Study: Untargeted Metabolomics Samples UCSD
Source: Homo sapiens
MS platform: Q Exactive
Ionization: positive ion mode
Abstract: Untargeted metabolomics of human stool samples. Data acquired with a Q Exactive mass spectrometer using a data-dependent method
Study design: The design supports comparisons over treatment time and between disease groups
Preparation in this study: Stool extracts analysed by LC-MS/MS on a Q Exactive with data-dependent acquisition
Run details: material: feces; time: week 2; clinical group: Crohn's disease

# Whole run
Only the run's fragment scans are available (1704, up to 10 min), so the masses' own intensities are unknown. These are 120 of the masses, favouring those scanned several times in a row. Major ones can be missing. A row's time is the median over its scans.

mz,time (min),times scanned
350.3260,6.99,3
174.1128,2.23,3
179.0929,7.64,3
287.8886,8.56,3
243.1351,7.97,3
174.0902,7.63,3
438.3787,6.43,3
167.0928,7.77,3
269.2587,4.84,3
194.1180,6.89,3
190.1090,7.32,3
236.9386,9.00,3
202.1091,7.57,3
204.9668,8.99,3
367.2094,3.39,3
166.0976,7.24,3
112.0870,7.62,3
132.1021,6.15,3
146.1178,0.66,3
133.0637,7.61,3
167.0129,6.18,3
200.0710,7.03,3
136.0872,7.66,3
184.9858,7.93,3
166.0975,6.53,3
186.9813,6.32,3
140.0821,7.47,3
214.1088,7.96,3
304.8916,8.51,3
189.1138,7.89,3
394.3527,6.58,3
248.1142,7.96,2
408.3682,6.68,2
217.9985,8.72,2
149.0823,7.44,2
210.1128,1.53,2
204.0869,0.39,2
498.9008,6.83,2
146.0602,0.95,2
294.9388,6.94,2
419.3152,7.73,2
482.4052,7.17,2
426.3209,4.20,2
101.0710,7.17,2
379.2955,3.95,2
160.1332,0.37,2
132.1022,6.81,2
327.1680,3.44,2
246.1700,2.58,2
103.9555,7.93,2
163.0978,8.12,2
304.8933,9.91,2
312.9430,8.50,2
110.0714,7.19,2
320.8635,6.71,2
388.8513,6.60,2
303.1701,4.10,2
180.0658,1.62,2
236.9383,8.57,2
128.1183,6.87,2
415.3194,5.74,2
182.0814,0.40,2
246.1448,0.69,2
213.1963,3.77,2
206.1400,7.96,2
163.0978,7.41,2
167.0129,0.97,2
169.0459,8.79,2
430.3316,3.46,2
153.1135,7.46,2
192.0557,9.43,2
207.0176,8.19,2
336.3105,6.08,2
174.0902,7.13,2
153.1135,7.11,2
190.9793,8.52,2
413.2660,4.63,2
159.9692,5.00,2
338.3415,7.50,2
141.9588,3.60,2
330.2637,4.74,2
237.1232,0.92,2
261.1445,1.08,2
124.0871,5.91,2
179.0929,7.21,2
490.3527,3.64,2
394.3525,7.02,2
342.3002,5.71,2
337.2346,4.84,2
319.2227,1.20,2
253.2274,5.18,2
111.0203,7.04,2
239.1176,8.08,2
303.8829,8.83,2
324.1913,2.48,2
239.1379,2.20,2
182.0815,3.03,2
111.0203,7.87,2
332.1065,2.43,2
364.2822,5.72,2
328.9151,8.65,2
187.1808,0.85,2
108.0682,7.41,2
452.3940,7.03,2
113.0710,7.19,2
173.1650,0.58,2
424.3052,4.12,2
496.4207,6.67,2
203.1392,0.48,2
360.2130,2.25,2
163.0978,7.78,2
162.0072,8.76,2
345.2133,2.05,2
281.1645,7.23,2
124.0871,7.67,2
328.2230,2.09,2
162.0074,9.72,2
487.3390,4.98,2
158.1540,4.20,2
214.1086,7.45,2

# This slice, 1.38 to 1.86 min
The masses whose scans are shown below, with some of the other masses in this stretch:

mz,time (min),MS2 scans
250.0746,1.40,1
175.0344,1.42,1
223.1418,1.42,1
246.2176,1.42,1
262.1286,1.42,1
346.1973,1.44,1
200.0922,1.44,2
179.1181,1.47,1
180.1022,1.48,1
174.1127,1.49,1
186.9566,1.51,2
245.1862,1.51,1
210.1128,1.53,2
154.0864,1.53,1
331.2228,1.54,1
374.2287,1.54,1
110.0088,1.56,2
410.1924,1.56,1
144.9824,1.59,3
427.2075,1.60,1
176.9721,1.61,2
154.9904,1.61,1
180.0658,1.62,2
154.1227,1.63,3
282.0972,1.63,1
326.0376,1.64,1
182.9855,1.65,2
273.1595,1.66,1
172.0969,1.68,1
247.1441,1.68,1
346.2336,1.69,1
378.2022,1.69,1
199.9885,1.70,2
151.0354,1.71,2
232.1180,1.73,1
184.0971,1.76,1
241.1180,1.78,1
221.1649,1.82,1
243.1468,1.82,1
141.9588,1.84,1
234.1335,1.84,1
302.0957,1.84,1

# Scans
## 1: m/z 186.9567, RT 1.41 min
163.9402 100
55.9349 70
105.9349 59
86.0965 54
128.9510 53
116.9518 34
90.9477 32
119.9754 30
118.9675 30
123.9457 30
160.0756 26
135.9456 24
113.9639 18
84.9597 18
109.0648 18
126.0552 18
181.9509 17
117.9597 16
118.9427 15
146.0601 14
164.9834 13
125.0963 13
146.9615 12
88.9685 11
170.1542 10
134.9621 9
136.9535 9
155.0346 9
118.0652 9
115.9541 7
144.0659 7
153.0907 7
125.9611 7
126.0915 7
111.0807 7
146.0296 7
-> Likely inorganic or metal-containing ion.

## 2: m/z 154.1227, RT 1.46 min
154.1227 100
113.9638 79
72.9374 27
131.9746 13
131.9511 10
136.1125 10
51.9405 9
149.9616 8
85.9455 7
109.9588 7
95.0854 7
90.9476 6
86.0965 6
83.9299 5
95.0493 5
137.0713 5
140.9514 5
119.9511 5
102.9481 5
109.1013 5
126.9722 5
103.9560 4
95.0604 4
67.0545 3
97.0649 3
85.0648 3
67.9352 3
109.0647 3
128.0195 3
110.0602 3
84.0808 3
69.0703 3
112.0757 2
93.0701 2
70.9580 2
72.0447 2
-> Likely inorganic or metal-containing ion.

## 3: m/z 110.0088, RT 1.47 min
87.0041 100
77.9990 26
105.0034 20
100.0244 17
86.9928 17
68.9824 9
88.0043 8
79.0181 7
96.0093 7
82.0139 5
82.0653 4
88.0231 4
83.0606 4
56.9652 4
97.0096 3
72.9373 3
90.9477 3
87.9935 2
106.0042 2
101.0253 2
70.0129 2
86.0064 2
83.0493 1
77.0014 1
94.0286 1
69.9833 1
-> Likely magnesium adduct ion: MgC3H4NO2+.

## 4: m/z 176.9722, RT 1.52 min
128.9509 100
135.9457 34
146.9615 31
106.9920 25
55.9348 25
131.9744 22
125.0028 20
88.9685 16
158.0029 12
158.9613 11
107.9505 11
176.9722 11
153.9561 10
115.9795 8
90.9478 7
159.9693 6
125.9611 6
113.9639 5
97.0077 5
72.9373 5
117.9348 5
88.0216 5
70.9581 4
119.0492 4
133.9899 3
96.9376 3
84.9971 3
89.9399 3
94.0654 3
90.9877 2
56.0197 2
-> Likely inorganic or metal-containing ion.

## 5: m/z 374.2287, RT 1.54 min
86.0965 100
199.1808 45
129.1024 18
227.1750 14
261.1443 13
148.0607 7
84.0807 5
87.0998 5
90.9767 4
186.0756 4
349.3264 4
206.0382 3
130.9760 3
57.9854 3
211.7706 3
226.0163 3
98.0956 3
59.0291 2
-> [M+H]+ of C17H31N3O6; a weak lead is Ile-Ile-Glu, CCC(C)C(N)C(=O)NC(C(=O)NC(CCC(=O)O)C(=O)O)C(C)CC or something close to it.
Fragment ions:
  84.0807: C5H10N+
  86.0965: C5H12N+
  129.1024: C6H13N2O+
  148.0607: C5H10NO4+
  199.1808: C11H23N2O+
  227.1750: C12H23N2O2+
  261.1443: C11H21N2O5+
Possible structures for C17H31N3O6 [M+H]+ (probability):
  16% Ile-Ile-Glu, CCC(C)C(N)C(=O)NC(C(=O)NC(CCC(=O)O)C(=O)O)C(C)CC
  10% Leu-Leu-Glu, CC(C)CC(N)C(=O)NC(CC(C)C)C(=O)NC(CCC(=O)O)C(=O)O
  7% Ile-Leu-Glu, CCC(C)C(N)C(=O)NC(CC(C)C)C(=O)NC(CCC(=O)O)C(=O)O
  5% Leu-Ile-Glu, CCC(C)C(NC(=O)C(N)CC(C)C)C(=O)NC(CCC(=O)O)C(=O)O
  62% none of these

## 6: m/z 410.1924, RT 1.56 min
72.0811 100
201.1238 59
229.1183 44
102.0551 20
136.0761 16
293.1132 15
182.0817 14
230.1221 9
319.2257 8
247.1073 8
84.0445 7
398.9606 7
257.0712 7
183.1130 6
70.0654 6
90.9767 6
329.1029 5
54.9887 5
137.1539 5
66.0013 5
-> C19H28N3O7+; most likely C19H27N3O7 as [M+H]+. No structure assigned. Class: Polypeptides.
Fragment ions:
  70.0654: C4H8N+
  72.0811: C4H10N+
  84.0445: C4H6NO+
  102.0551: C4H8NO2+
  136.0761: C8H10NO+
  182.0817: C9H12NO3+
  183.1130: C9H15N2O2+
  201.1238: C9H17N2O3+
  229.1183: C10H17N2O4+
  247.1073: C13H15N2O3+
  293.1132: C14H17N2O5+
Possible structures for C19H27N3O7 [M+H]+ (probability):
  44% Val-Glu-Tyr, CC(C)C(N)C(=O)NC(CCC(=O)O)C(=O)NC(Cc1ccc(O)cc1)C(=O)O
  5% Glu-Val-Tyr, CC(C)C(NC(=O)C(N)CCC(=O)O)C(=O)NC(Cc1ccc(O)cc1)C(=O)O
  51% none of these

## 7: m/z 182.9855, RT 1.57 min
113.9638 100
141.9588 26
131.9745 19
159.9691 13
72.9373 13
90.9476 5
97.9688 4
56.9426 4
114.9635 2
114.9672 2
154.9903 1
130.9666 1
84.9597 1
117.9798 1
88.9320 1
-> Likely inorganic or metal-containing ion.

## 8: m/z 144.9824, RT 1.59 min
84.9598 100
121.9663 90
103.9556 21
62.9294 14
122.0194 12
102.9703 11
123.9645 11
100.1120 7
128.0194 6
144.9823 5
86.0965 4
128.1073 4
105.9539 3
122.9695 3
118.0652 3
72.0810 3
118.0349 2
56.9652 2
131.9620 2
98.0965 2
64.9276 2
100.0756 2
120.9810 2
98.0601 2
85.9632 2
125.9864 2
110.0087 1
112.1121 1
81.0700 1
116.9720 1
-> Likely inorganic or metal-containing ion.

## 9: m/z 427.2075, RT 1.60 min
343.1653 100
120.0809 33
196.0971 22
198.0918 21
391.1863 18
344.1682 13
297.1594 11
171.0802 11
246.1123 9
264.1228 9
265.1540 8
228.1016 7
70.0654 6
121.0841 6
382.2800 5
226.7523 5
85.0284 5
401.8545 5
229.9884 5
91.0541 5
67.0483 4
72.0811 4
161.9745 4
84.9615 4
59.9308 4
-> C20H31N2O8+; most likely C20H30N2O8 as [M+H]+. No structure assigned. Class: Carboxylic acids and derivatives.
Fragment ions:
  70.0654: C4H8N+
  72.0811: C4H10N+
  85.0284: C4H5O2+
  91.0541: C7H7+
  120.0809: C8H10N+
  171.0802: C12H11O+
  196.0971: C10H14NO3+
  198.0918: C13H12NO+
  228.1016: C14H14NO2+
  246.1123: C14H16NO3+
  264.1228: C14H18NO4+
  265.1540: C14H21N2O3+
  297.1594: C18H21N2O2+
  343.1653: C19H23N2O4+
  391.1863: C20H27N2O6+ (2 H2O lost)
Possible structures for C20H30N2O8 [M+H]+ (probability):
  13% CC(C)C(NC(=O)C(Cc1ccccc1)NCC(=O)C(O)C(O)C(O)CO)C(=O)O (in silico)
  87% none of these

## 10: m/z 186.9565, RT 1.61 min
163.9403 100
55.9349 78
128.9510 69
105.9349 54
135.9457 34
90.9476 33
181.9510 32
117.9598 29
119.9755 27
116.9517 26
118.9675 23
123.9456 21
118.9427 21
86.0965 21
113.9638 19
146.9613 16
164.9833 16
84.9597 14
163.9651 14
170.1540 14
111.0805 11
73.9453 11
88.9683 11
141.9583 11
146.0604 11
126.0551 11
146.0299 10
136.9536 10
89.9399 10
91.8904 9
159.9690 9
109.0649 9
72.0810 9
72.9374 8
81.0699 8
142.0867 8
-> Likely inorganic or metal-containing ion.

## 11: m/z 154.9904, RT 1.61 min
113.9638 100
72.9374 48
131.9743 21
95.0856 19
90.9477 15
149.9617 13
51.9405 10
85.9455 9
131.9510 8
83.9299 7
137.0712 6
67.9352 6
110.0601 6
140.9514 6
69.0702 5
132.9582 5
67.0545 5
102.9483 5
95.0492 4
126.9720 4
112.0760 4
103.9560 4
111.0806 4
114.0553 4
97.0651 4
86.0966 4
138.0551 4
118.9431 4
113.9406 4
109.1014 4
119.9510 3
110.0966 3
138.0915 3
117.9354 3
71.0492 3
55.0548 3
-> Likely inorganic or metal-containing ion.

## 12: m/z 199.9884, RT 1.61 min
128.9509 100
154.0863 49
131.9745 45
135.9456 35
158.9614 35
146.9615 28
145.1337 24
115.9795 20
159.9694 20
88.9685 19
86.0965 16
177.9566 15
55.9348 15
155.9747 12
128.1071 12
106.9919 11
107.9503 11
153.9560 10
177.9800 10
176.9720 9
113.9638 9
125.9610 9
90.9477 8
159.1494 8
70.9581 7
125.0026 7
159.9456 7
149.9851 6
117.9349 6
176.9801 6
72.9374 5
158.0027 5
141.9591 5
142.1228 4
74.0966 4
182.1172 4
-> Likely inorganic or metal-containing ion.

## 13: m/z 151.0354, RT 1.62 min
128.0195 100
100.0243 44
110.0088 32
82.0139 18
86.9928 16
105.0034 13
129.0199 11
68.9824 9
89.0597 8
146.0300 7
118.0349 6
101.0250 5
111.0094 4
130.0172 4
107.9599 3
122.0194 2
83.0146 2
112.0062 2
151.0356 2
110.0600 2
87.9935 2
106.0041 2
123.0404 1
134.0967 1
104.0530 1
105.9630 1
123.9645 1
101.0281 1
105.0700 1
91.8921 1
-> Likely magnesium adduct ion: MgC5H7N2O2+.

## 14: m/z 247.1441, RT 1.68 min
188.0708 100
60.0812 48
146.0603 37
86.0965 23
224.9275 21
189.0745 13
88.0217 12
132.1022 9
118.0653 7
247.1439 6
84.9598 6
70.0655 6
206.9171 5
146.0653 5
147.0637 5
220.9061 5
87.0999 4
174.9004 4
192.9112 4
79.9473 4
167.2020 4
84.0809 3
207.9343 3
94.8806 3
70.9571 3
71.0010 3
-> [M]+ of C14H19N2O2: Hypaphorine, C[N+](C)(C)C(Cc1c[nH]c2ccccc12)C(=O)O. Class: Carboxylic acids and derivatives.
Fragment ions:
  60.0812: C3H10N+ protonated trimethylamine
  70.0655: C4H8N+
  86.0965: C5H12N+
  118.0653: C8H8N+ from *c1c[nH]c2ccccc12
  132.1022: C6H14NO2+
  146.0603: C9H8NO+
  188.0708: C11H10NO2+ from *C(Cc1c[nH]c2ccccc12)C(=O)O
  247.1439: C14H19N2O2+ precursor
Possible structures for C14H19N2O2 [M]+ (probability):
  94% Hypaphorine, C[N+](C)(C)C(Cc1c[nH]c2ccccc12)C(=O)O
  6% none of these

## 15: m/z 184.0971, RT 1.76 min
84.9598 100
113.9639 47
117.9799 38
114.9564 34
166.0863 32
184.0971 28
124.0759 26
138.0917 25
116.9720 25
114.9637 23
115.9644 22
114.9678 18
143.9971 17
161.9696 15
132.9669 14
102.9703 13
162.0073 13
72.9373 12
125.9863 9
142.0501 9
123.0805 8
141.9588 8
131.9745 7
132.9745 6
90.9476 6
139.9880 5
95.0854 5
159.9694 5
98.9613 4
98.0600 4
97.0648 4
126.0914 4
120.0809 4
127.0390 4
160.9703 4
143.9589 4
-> Ion formula probably C9H14NO3+. Another ion of the same compound would help confirm this. Some main peaks are unassigned, so the spectrum may be mixed.

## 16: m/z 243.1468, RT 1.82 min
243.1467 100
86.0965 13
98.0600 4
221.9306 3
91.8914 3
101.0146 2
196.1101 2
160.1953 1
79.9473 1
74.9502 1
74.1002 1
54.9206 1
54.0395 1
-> C13H20N2NaO+; most likely C13H20N2O as [M+Na]+. No structure assigned. Class: Benzene and substituted derivatives. Another ion of the same compound would help confirm this.
Fragment ions:
  86.0965: C5H12N+
  98.0600: C5H8NO+
  196.1101: C12H15NNa+ (CH5NO lost)
  243.1467: C13H20N2NaO+ precursor

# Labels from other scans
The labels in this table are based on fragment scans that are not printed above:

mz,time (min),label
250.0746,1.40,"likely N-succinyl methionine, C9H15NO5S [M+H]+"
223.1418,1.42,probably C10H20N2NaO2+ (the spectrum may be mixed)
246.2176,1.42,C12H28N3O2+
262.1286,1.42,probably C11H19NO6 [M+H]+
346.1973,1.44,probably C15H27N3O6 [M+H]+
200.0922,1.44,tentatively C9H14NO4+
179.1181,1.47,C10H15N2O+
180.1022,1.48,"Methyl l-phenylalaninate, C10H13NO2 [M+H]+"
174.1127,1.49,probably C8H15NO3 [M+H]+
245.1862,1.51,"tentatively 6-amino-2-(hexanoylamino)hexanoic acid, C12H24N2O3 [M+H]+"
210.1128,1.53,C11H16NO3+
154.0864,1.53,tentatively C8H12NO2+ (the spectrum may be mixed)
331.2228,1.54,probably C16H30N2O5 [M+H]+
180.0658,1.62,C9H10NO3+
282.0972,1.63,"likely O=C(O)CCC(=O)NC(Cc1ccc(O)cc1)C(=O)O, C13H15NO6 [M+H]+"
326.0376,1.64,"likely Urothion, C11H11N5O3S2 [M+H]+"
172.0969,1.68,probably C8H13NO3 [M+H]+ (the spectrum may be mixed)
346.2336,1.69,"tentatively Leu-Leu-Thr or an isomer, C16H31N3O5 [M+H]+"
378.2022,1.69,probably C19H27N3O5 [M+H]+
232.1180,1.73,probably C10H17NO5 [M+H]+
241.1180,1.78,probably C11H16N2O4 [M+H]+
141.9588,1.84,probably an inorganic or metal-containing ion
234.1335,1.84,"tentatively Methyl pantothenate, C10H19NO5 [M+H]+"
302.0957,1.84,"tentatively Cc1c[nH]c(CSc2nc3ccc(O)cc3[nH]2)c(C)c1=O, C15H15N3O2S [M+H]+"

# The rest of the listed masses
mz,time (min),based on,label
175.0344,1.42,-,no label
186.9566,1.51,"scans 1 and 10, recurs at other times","probably an inorganic or metal-containing ion (perhaps background, or a peak's tail)"
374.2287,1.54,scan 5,"tentatively Ile-Ile-Glu or an isomer, C17H31N3O6 [M+H]+"
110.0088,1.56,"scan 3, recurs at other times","probably a magnesium adduct ion (perhaps background, or a peak's tail)"
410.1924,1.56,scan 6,probably C19H27N3O7 [M+H]+
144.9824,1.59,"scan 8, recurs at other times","probably an inorganic or metal-containing ion (perhaps background, or a peak's tail)"
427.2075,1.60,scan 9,probably C20H30N2O8 [M+H]+
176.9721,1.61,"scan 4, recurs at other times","probably an inorganic or metal-containing ion (perhaps background, or a peak's tail)"
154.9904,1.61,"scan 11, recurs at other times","probably an inorganic or metal-containing ion (perhaps background, or a peak's tail)"
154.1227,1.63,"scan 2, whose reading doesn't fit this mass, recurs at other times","no label (perhaps background, or a peak's tail)"
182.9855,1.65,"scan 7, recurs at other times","probably an inorganic or metal-containing ion (perhaps background, or a peak's tail)"
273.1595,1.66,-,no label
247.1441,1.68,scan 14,"Hypaphorine, C14H19N2O2 [M]+"
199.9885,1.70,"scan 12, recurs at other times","probably an inorganic or metal-containing ion (perhaps background, or a peak's tail)"
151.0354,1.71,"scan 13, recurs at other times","probably a magnesium adduct ion (perhaps background, or a peak's tail)"
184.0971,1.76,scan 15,tentatively C9H14NO3+ (the spectrum may be mixed)
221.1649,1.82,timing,probably [M+H]+ of the molecule that gives 243.1468 (C13H20N2O)
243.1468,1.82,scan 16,probably C13H20N2O [M+Na]+

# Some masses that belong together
- At 1.82 min, 2 masses probably come from one molecule, C13H20N2O: 243.1468 [M+Na]+ and 221.1649 [M+H]+.